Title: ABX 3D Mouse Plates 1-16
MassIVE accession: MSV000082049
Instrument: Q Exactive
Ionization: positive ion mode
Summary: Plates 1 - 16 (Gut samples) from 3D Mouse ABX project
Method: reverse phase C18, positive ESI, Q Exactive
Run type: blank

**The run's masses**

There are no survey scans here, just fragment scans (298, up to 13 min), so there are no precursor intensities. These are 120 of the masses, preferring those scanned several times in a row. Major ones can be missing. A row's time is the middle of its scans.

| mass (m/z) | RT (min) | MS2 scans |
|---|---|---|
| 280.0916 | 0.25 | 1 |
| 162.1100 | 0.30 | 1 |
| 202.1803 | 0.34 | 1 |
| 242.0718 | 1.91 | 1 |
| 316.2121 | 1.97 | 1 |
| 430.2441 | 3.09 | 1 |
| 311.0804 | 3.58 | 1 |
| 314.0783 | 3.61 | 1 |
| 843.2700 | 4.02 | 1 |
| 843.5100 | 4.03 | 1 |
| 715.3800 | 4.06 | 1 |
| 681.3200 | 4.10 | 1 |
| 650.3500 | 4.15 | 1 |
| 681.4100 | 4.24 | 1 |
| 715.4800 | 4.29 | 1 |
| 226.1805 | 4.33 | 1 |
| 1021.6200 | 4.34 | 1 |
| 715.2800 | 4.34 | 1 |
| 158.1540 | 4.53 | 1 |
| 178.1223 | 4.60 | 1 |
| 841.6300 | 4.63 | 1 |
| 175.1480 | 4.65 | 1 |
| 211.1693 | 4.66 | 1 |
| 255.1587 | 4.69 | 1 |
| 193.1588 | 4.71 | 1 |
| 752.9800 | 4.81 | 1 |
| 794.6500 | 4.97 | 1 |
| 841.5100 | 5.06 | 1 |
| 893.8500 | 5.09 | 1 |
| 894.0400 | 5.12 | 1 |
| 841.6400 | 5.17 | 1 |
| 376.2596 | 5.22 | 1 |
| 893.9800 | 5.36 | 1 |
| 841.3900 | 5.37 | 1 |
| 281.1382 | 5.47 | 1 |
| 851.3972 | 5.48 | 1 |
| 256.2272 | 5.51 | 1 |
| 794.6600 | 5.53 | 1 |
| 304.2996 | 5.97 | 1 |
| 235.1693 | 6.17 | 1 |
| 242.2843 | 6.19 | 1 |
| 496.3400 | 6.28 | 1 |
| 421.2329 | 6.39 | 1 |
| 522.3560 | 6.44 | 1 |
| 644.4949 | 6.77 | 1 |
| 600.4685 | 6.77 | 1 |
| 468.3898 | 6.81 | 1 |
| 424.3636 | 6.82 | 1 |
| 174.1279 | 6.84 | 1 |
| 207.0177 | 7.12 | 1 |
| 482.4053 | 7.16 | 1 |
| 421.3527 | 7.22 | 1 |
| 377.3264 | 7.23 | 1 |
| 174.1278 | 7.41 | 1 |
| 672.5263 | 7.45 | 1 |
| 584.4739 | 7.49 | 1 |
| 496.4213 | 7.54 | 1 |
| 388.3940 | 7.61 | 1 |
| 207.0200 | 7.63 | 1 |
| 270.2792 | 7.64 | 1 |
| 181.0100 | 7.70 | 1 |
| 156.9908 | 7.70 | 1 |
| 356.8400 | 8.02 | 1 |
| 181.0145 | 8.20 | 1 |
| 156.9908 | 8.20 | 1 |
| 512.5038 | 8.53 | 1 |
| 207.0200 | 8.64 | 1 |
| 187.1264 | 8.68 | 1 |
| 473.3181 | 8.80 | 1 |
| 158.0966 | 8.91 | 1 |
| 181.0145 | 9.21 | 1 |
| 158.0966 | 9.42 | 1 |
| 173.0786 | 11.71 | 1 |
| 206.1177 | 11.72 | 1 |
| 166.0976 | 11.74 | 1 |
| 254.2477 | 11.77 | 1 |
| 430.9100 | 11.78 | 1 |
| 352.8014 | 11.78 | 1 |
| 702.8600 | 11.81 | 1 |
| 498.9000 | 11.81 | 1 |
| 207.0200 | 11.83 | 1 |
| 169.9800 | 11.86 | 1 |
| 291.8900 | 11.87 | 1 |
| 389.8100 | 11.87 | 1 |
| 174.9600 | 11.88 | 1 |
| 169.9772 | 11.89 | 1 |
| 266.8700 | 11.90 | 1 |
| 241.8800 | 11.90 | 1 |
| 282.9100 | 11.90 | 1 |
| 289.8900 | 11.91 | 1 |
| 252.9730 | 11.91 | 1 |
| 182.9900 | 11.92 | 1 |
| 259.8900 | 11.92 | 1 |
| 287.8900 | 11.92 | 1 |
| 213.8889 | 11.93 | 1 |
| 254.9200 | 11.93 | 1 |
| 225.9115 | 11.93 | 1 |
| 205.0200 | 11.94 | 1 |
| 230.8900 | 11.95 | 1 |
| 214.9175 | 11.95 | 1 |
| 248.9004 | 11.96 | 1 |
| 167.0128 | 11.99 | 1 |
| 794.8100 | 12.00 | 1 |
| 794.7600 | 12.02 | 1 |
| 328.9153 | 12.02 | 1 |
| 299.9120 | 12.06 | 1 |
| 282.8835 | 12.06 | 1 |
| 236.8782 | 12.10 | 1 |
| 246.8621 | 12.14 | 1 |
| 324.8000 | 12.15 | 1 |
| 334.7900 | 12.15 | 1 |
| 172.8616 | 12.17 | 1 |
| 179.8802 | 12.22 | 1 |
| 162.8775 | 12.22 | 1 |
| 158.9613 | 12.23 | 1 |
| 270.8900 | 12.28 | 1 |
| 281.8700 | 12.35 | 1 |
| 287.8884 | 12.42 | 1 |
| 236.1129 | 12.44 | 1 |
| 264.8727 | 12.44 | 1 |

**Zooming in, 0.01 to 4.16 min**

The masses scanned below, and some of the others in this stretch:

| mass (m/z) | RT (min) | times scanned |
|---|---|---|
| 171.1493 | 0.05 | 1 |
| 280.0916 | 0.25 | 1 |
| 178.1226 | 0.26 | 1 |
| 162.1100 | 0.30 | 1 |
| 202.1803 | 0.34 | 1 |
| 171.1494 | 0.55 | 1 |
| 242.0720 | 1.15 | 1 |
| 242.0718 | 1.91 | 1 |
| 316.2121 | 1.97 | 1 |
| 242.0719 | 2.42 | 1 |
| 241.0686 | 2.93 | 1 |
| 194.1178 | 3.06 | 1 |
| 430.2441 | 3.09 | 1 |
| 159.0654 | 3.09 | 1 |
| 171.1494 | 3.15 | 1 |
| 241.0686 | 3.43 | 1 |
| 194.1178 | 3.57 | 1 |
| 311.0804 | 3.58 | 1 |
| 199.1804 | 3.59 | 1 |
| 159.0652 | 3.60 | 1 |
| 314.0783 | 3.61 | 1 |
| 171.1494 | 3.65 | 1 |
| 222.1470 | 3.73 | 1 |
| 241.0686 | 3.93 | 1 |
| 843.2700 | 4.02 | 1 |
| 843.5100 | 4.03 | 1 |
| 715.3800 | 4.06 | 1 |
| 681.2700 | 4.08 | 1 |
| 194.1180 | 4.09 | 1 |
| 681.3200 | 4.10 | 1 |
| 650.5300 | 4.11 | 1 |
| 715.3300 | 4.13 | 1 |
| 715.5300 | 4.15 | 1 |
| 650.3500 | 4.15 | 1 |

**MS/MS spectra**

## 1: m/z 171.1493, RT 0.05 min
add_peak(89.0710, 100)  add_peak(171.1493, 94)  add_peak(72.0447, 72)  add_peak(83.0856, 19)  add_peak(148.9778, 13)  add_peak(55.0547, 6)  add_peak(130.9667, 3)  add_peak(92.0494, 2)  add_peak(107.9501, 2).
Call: C9H19N2O+; most likely C9H18N2O as [M+H]+. No structure assigned.
Fragment ions: 55.0547 C4H7+; 72.0447 C3H6NO+ (loss of C6H13N); 83.0856 C6H11+ (loss of C3H8N2O); 89.0710 C3H9N2O+ (loss of C6H10); 171.1493 C9H19N2O+ (precursor)
Candidates for C9H18N2O [M+H]+, with the chance of each: 3-Cyclohexyl-1,1-dimethylurea, CN(C)C(=O)NC1CCCCC1 (0.28); other (0.72)

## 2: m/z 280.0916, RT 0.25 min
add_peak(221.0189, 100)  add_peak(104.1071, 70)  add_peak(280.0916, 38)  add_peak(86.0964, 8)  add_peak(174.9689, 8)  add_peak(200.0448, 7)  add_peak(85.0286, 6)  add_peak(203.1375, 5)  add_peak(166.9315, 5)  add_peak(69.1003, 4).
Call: Best structure, with high confidence: Glycero-3-phosphocholine, C[N+](C)(C)CCOP(=O)([O-])OCC(O)CO (C8H20NO6P, [M+Na]+). Class: Glycerophospholipids.
Fragment ions: 85.0286 C4H5O2+; 86.0964 C5H12N+; 104.1071 C5H14NO+ choline; 221.0189 C5H11NaO6P+ (*CCOP(=O)([O-])OCC(O)CO); 280.0916 C8H20NNaO6P+ (precursor)
Candidates for C8H20NO6P [M+Na]+, with the chance of each: Glycero-3-phosphocholine, C[N+](C)(C)CCOP(=O)([O-])OCC(O)CO (0.97); other (0.03)

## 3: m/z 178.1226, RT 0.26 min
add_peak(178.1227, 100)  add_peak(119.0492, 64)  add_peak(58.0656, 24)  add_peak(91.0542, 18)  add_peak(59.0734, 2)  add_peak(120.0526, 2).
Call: The ion is C11H16NO+.
Fragment ions: 58.0656 C3H8N+; 91.0542 C7H7+ (loss of C4H9NO); 119.0492 C8H7O+ (loss of C3H9N); 178.1227 C11H16NO+ (precursor)
Candidates for C11H16NO [M]+, with the chance of each: (3-formylphenyl)methyl-trimethylazanium, C[N+](C)(C)Cc1cccc(C=O)c1 (0.29); (2-formylphenyl)methyl-trimethylazanium, C[N+](C)(C)Cc1ccccc1C=O (0.27); trimethyl(phenacyl)azanium, C[N+](C)(C)CC(=O)c1ccccc1 (0.16); (4-formylphenyl)methyl-trimethylazanium, C[N+](C)(C)Cc1ccc(C=O)cc1 (0.04); other (0.24)

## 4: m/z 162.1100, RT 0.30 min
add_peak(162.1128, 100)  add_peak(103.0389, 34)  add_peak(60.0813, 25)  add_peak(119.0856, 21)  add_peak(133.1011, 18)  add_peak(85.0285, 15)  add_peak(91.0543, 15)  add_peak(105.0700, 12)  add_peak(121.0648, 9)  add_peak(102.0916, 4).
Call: The ion is C7H16NO3+.
Fragment ions: 60.0813 C3H10N+; 85.0285 C4H5O2+; 91.0543 C7H7+; 102.0916 C5H12NO+ (loss of C2H4O2); 103.0389 C4H7O3+ (loss of C3H9N); 162.1128 C7H16NO3+ (precursor)

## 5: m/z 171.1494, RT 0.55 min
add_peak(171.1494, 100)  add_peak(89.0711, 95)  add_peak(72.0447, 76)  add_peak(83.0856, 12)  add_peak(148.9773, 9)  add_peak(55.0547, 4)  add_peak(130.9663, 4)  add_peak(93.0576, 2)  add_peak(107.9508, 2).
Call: C9H19N2O+; most likely C9H18N2O as [M+H]+. No structure assigned.
Fragment ions: 55.0547 C4H7+; 72.0447 C3H6NO+ (loss of C6H13N); 83.0856 C6H11+ (loss of C3H8N2O); 89.0711 C3H9N2O+ (loss of C6H10); 171.1494 C9H19N2O+ (precursor)
Candidates for C9H18N2O [M+H]+, with the chance of each: 3-Cyclohexyl-1,1-dimethylurea, CN(C)C(=O)NC1CCCCC1 (0.28); other (0.72)

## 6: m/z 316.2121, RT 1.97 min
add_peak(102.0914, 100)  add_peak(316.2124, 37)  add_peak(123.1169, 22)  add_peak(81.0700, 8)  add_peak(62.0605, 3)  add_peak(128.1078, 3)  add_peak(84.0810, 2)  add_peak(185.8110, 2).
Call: C16H30NO5+; most likely C16H29NO5 as [M+H]+. No structure assigned. Class: Fatty Acyls.
Fragment ions: 81.0700 C6H9+; 102.0914 C5H12NO+; 123.1169 C9H15+; 316.2124 C16H30NO5+ (precursor)
Candidates for C16H29NO5 [M+H]+, with the chance of each: COC(=O)CCC(=O)OCCN1C(C)(C)CC(O)CC1(C)C (0.11); CC1(C)CC(OC(=O)CCCC(=O)O)CC(C)(C)N1CCO (in silico) (0.03); COC(=O)CCC(=O)OC1CC(C)(C)N(CCO)C(C)(C)C1 (in silico) (0.03); other (0.83)

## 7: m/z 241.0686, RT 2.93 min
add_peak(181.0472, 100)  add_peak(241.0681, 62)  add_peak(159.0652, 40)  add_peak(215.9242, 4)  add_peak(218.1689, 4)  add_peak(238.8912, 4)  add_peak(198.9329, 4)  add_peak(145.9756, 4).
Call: [M+Na]+ of C9H14O6; best candidate, uncertain: triacetin, CC(=O)OCC(COC(C)=O)OC(C)=O.
Fragment ions: 159.0652 C7H11O4+ (loss of C2H3NaO2); 181.0472 C7H10NaO4+ (loss of C2H4O2); 241.0681 C9H14NaO6+ (precursor)
Candidates for C9H14O6 [M+Na]+, with the chance of each: triacetin, CC(=O)OCC(COC(C)=O)OC(C)=O (0.62); dimethyl 3-acetyloxypentanedioate, COC(=O)CC(CC(=O)OC)OC(C)=O (0.03); other (0.35)

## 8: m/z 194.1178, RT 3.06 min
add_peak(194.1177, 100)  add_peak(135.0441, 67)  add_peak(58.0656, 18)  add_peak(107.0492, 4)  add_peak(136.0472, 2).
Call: [M]+ of C11H16NO2; best candidate, uncertain: (4-carboxyphenyl)methyl-trimethylazanium, C[N+](C)(C)Cc1ccc(C(=O)O)cc1.
Fragment ions: 58.0656 C3H8N+; 107.0492 C7H7O+ (loss of C4H9NO); 135.0441 C8H7O2+ (loss of C3H9N); 194.1177 C11H16NO2+ (precursor)
Candidates for C11H16NO2 [M]+, with the chance of each: (4-carboxyphenyl)methyl-trimethylazanium, C[N+](C)(C)Cc1ccc(C(=O)O)cc1 (0.58); (3-carboxyphenyl)methyl-trimethylazanium, C[N+](C)(C)Cc1cccc(C(=O)O)c1 (0.06); other (0.36)

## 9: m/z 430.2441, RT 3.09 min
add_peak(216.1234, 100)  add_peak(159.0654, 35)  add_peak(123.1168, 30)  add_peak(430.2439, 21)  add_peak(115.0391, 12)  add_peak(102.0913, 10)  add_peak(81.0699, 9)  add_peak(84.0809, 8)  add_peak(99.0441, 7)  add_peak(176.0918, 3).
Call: Likely COC(=O)CCC(=O)OCCN1C(C)(C)CC(OC(=O)CCC(=O)OC)CC1(C)C (C21H35NO8, [M+H]+). Class: Carboxylic acids and derivatives.
Fragment ions: 81.0699 C6H9+; 84.0809 C5H10N+ tetrahydropyridinium (piperidine type); 99.0441 C5H7O2+; 102.0913 C5H12NO+; 115.0391 C5H7O3+ (*C(=O)CCC(=O)OC); 123.1168 C9H15+; 159.0654 C7H11O4+ (*CCOC(=O)CCC(=O)OC); 216.1234 C10H18NO4+; 430.2439 C21H36NO8+ (precursor)
Candidates for C21H35NO8 [M+H]+, with the chance of each: COC(=O)CCC(=O)OCCN1C(C)(C)CC(OC(=O)CCC(=O)OC)CC1(C)C (0.78); other (0.22)

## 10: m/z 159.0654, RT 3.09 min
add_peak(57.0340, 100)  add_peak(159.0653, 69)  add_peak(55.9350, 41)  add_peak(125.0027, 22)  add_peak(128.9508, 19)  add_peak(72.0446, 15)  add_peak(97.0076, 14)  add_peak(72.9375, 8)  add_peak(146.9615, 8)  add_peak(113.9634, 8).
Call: Tentative composition C7H11O4+.

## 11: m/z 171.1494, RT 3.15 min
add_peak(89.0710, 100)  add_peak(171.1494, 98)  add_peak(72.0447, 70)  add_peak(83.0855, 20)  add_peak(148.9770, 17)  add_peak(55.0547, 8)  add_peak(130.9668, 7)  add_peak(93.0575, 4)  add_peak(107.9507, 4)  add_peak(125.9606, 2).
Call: C9H19N2O+; most likely C9H18N2O as [M+H]+. No structure assigned.
Fragment ions: 55.0547 C4H7+; 72.0447 C3H6NO+ (loss of C6H13N); 83.0855 C6H11+ (loss of C3H8N2O); 89.0710 C3H9N2O+ (loss of C6H10); 171.1494 C9H19N2O+ (precursor)
Candidates for C9H18N2O [M+H]+, with the chance of each: 3-Cyclohexyl-1,1-dimethylurea, CN(C)C(=O)NC1CCCCC1 (0.28); other (0.72)

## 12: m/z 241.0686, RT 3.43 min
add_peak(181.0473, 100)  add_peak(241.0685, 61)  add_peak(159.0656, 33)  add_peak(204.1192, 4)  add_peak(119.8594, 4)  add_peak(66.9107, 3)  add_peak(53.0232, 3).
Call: [M+Na]+ of C9H14O6; best candidate, uncertain: triacetin, CC(=O)OCC(COC(C)=O)OC(C)=O.
Fragment ions: 159.0656 C7H11O4+ (loss of C2H3NaO2); 181.0473 C7H10NaO4+ (loss of C2H4O2); 241.0685 C9H14NaO6+ (precursor)
Candidates for C9H14O6 [M+Na]+, with the chance of each: triacetin, CC(=O)OCC(COC(C)=O)OC(C)=O (0.62); dimethyl 3-acetyloxypentanedioate, COC(=O)CC(CC(=O)OC)OC(C)=O (0.05); other (0.33)

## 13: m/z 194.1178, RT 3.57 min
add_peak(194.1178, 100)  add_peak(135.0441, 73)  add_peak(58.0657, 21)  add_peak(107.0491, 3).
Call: [M]+ of C11H16NO2; best candidate, uncertain: (4-carboxyphenyl)methyl-trimethylazanium, C[N+](C)(C)Cc1ccc(C(=O)O)cc1.
Fragment ions: 58.0657 C3H8N+; 107.0491 C7H7O+ (loss of C4H9NO); 135.0441 C8H7O2+ (loss of C3H9N); 194.1178 C11H16NO2+ (precursor)
Candidates for C11H16NO2 [M]+, with the chance of each: (4-carboxyphenyl)methyl-trimethylazanium, C[N+](C)(C)Cc1ccc(C(=O)O)cc1 (0.58); (3-carboxyphenyl)methyl-trimethylazanium, C[N+](C)(C)Cc1cccc(C(=O)O)c1 (0.06); other (0.36)

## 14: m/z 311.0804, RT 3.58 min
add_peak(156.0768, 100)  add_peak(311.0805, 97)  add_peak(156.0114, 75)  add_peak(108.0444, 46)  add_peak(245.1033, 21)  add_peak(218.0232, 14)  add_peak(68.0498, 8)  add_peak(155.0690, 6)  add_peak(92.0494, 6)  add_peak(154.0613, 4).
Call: Neutral formula C12H14N4O4S ([M+H]+); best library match Sulfadimethoxine, SMILES COc1cc(NS(=O)(=O)c2ccc(N)cc2)nc(OC)n1. Ambiguous: Sulfadoxine (COc1ncnc(NS(=O)(=O)c2ccc(N)cc2)c1OC) fits too.
Fragment ions: 92.0494 C6H6N+; 108.0444 C6H6NO+; 154.0613 C6H8N3O2+; 156.0114 C6H6NO2S+; 156.0768 C6H10N3O2+; 218.0232 C6H8N3O4S+ (loss of C6H7N); 245.1033 C12H13N4O2+ (loss of H2O2S); 311.0805 C12H15N4O4S+ (precursor)

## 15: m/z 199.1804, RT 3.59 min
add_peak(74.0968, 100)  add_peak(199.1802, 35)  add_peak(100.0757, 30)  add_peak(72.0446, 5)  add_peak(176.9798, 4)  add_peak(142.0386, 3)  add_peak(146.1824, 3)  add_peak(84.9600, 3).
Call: C11H23N2O+; most likely C11H22N2O as [M+H]+. No structure assigned.
Fragment ions: 72.0446 C3H6NO+; 74.0968 C4H12N+; 100.0757 C5H10NO+ (loss of C6H13N); 199.1802 C11H23N2O+ (precursor)
Candidates for C11H22N2O [M+H]+, with the chance of each: 3-cyclohexyl-1,1-diethylurea, CCN(CC)C(=O)NC1CCCCC1 (0.21); other (0.79)

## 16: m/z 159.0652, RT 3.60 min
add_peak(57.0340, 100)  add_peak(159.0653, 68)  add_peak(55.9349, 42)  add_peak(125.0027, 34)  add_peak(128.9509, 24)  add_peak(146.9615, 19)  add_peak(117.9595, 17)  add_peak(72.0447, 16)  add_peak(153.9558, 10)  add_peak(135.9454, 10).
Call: Tentative composition C7H11O4+.

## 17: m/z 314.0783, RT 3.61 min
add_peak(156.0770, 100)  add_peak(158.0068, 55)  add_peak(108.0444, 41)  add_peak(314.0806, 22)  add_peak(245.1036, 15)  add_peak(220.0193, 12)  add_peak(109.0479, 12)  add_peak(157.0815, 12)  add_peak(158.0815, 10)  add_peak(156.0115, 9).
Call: Low-mass fragments fit 158.0815 C7H12NO3+, 156.0770 C6H10N3O2+, 108.0444 C6H6NO+.

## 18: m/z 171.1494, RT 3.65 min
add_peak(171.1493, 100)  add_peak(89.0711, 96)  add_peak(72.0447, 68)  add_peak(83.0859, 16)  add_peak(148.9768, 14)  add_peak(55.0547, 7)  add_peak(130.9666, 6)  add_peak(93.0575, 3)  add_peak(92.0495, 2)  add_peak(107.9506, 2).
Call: C9H19N2O+; most likely C9H18N2O as [M+H]+. No structure assigned.
Fragment ions: 55.0547 C4H7+; 72.0447 C3H6NO+ (loss of C6H13N); 83.0859 C6H11+ (loss of C3H8N2O); 89.0711 C3H9N2O+ (loss of C6H10); 171.1493 C9H19N2O+ (precursor)
Candidates for C9H18N2O [M+H]+, with the chance of each: 3-Cyclohexyl-1,1-dimethylurea, CN(C)C(=O)NC1CCCCC1 (0.28); other (0.72)

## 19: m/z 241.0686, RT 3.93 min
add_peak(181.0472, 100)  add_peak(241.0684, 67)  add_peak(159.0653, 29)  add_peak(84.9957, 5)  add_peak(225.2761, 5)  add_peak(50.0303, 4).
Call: [M+Na]+ of C9H14O6; best candidate, uncertain: triacetin, CC(=O)OCC(COC(C)=O)OC(C)=O.
Fragment ions: 159.0653 C7H11O4+ (loss of C2H3NaO2); 181.0472 C7H10NaO4+ (loss of C2H4O2); 241.0684 C9H14NaO6+ (precursor)
Candidates for C9H14O6 [M+Na]+, with the chance of each: triacetin, CC(=O)OCC(COC(C)=O)OC(C)=O (0.63); dimethyl 3-acetyloxypentanedioate, COC(=O)CC(CC(=O)OC)OC(C)=O (0.05); other (0.32)

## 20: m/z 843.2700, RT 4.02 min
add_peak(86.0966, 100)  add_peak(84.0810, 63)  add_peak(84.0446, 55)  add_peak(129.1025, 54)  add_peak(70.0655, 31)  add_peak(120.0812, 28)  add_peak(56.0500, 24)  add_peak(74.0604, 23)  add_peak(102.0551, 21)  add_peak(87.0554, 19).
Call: Low-mass fragments fit 129.1025 C6H13N2O+, 120.0812 C8H10N+, 102.0551 C4H8NO2+, 87.0554 C3H7N2O+, 86.0966 C5H12N+, 84.0810 C5H10N+, 84.0446 C4H6NO+, 74.0604 C3H8NO+, 70.0655 C4H8N+, 56.0500 C3H6N+. Possible markers: 120.0812 (phenylalanine immonium), 86.0966 (leucine or isoleucine immonium), 84.0810 (lysine or pipecolate immonium).

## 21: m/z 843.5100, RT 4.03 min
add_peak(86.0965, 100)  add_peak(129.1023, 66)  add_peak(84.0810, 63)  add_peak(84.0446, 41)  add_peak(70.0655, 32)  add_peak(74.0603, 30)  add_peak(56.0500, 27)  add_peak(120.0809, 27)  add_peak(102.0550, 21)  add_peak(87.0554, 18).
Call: Tentative composition C40H79N2O12S2+. Another ion of the same compound would help confirm this.
Fragment ions: 56.0500 C3H6N+; 70.0655 C4H8N+; 74.0603 C3H8NO+; 84.0446 C4H6NO+; 84.0810 C5H10N+; 86.0965 C5H12N+; 87.0554 C3H7N2O+; 102.0550 C4H8NO2+; 120.0809 C8H10N+; 129.1023 C6H13N2O+

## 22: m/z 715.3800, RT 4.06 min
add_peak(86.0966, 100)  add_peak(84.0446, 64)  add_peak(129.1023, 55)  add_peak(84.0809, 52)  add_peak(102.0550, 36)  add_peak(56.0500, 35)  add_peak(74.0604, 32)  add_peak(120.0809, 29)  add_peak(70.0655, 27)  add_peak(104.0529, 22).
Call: Low-mass fragments fit 129.1023 C6H13N2O+, 120.0809 C8H10N+, 102.0550 C4H8NO2+, 86.0966 C5H12N+, 84.0809 C5H10N+, 84.0446 C4H6NO+, 74.0604 C3H8NO+, 70.0655 C4H8N+, 56.0500 C3H6N+. Possible markers: 120.0809 (phenylalanine immonium), 86.0966 (leucine or isoleucine immonium), 84.0809 (lysine or pipecolate immonium).

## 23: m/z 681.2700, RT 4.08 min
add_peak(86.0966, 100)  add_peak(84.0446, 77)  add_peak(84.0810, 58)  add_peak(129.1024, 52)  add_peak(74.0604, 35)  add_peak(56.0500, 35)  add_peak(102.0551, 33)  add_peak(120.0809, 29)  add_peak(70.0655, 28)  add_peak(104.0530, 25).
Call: Low-mass fragments fit 129.1024 C6H13N2O+, 120.0809 C8H10N+, 102.0551 C4H8NO2+, 86.0966 C5H12N+, 84.0810 C5H10N+, 84.0446 C4H6NO+, 74.0604 C3H8NO+, 70.0655 C4H8N+, 56.0500 C3H6N+. Possible markers: 120.0809 (phenylalanine immonium), 86.0966 (leucine or isoleucine immonium), 84.0810 (lysine or pipecolate immonium).

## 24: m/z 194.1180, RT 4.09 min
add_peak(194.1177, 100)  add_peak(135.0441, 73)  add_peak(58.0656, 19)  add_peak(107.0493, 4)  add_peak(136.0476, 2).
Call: [M]+ of C11H16NO2; best candidate, uncertain: (4-carboxyphenyl)methyl-trimethylazanium, C[N+](C)(C)Cc1ccc(C(=O)O)cc1.
Fragment ions: 58.0656 C3H8N+; 107.0493 C7H7O+ (loss of C4H9NO); 135.0441 C8H7O2+ (loss of C3H9N); 194.1177 C11H16NO2+ (precursor)
Candidates for C11H16NO2 [M]+, with the chance of each: (4-carboxyphenyl)methyl-trimethylazanium, C[N+](C)(C)Cc1ccc(C(=O)O)cc1 (0.58); (3-carboxyphenyl)methyl-trimethylazanium, C[N+](C)(C)Cc1cccc(C(=O)O)c1 (0.06); other (0.36)

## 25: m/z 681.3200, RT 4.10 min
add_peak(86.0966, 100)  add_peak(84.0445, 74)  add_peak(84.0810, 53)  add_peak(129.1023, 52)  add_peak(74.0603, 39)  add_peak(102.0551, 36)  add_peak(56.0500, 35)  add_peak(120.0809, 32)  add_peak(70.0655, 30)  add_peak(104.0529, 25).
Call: Low-mass fragments fit 129.1023 C6H13N2O+, 120.0809 C8H10N+, 102.0551 C4H8NO2+, 86.0966 C5H12N+, 84.0810 C5H10N+, 84.0445 C4H6NO+, 74.0603 C3H8NO+, 70.0655 C4H8N+, 56.0500 C3H6N+. Possible markers: 120.0809 (phenylalanine immonium), 86.0966 (leucine or isoleucine immonium), 84.0810 (lysine or pipecolate immonium). Candidate ion formulas, none certain: C37H49N2O8S+ 0.14.

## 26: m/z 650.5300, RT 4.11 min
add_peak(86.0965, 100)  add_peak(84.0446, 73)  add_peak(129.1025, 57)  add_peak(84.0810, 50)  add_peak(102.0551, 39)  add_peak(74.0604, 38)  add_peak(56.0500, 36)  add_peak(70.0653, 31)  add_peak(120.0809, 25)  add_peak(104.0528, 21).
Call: Low-mass fragments fit 129.1025 C6H13N2O+, 120.0809 C8H10N+, 102.0551 C4H8NO2+, 86.0965 C5H12N+, 84.0810 C5H10N+, 84.0446 C4H6NO+, 74.0604 C3H8NO+, 70.0653 C4H8N+, 56.0500 C3H6N+. Possible markers: 120.0809 (phenylalanine immonium), 86.0965 (leucine or isoleucine immonium), 84.0810 (lysine or pipecolate immonium). Candidate ion formulas, none certain: C34H72N3O8+ 0.12.

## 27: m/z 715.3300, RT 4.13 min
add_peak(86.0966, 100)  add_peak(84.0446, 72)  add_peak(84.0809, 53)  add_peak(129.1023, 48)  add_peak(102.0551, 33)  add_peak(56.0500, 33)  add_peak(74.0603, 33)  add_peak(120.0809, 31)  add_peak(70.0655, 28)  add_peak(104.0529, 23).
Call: Low-mass fragments fit 129.1023 C6H13N2O+, 120.0809 C8H10N+, 102.0551 C4H8NO2+, 86.0966 C5H12N+, 84.0809 C5H10N+, 84.0446 C4H6NO+, 74.0603 C3H8NO+, 70.0655 C4H8N+, 56.0500 C3H6N+. Possible markers: 120.0809 (phenylalanine immonium), 86.0966 (leucine or isoleucine immonium), 84.0809 (lysine or pipecolate immonium).

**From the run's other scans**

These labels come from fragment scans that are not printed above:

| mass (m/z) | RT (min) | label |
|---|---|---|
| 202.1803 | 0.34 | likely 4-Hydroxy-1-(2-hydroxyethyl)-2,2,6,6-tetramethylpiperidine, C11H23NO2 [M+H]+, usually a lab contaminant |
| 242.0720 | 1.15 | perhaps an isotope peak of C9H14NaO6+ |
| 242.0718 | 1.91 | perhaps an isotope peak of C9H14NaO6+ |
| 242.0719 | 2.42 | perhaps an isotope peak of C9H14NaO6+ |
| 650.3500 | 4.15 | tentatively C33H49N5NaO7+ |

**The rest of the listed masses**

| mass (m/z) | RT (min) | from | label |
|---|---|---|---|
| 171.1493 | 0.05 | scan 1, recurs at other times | probably C9H18N2O [M+H]+ (perhaps background, or a peak's tail) |
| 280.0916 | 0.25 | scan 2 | Glycero-3-phosphocholine, C8H20NO6P [M+Na]+ |
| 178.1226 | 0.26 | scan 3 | C11H16NO+ |
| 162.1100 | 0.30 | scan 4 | C7H16NO3+ |
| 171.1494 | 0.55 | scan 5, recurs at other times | probably C9H18N2O [M+H]+ (perhaps background, or a peak's tail) |
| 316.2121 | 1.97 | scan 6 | probably C16H29NO5 [M+H]+ |
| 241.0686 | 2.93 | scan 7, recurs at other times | tentatively triacetin, C9H14O6 [M+Na]+ (perhaps background, or a peak's tail) |
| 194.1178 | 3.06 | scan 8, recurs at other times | tentatively (4-carboxyphenyl)methyl-trimethylazanium, C11H16NO2 [M]+, usually a lab contaminant (perhaps background, or a peak's tail) |
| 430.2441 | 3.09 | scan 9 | likely COC(=O)CCC(=O)OCCN1C(C)(C)CC(OC(=O)CCC(=O)OC)CC1(C)C, C21H35NO8 [M+H]+, usually a lab contaminant |
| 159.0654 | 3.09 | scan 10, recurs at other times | tentatively C7H11O4+ (perhaps background, or a peak's tail) |
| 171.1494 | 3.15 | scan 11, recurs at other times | probably C9H18N2O [M+H]+ (perhaps background, or a peak's tail) |
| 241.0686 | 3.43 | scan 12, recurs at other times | tentatively triacetin, C9H14O6 [M+Na]+ (perhaps background, or a peak's tail) |
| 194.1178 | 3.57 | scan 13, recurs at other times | tentatively (4-carboxyphenyl)methyl-trimethylazanium, C11H16NO2 [M]+, usually a lab contaminant (perhaps background, or a peak's tail) |
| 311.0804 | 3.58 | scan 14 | putatively Sulfadimethoxine or an isomer, C12H14N4O4S [M+H]+, often an added standard |
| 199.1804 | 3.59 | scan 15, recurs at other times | probably C11H22N2O [M+H]+ (perhaps background, or a peak's tail) |
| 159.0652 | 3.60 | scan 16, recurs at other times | tentatively C7H11O4+ (perhaps background, or a peak's tail) |
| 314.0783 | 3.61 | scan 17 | not assigned |
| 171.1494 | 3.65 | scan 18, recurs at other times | probably C9H18N2O [M+H]+ (perhaps background, or a peak's tail) |
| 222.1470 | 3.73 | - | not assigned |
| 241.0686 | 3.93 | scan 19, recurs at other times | tentatively triacetin, C9H14O6 [M+Na]+ (perhaps background, or a peak's tail) |
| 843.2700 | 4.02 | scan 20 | not assigned |
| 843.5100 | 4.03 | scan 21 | tentatively C40H79N2O12S2+ |
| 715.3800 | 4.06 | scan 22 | not assigned |
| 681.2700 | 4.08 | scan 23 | not assigned |
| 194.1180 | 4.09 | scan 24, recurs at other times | tentatively (4-carboxyphenyl)methyl-trimethylazanium, C11H16NO2 [M]+, usually a lab contaminant (perhaps background, or a peak's tail) |
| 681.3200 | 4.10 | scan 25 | not assigned |
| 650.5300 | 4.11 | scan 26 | not assigned |
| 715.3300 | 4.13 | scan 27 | not assigned |
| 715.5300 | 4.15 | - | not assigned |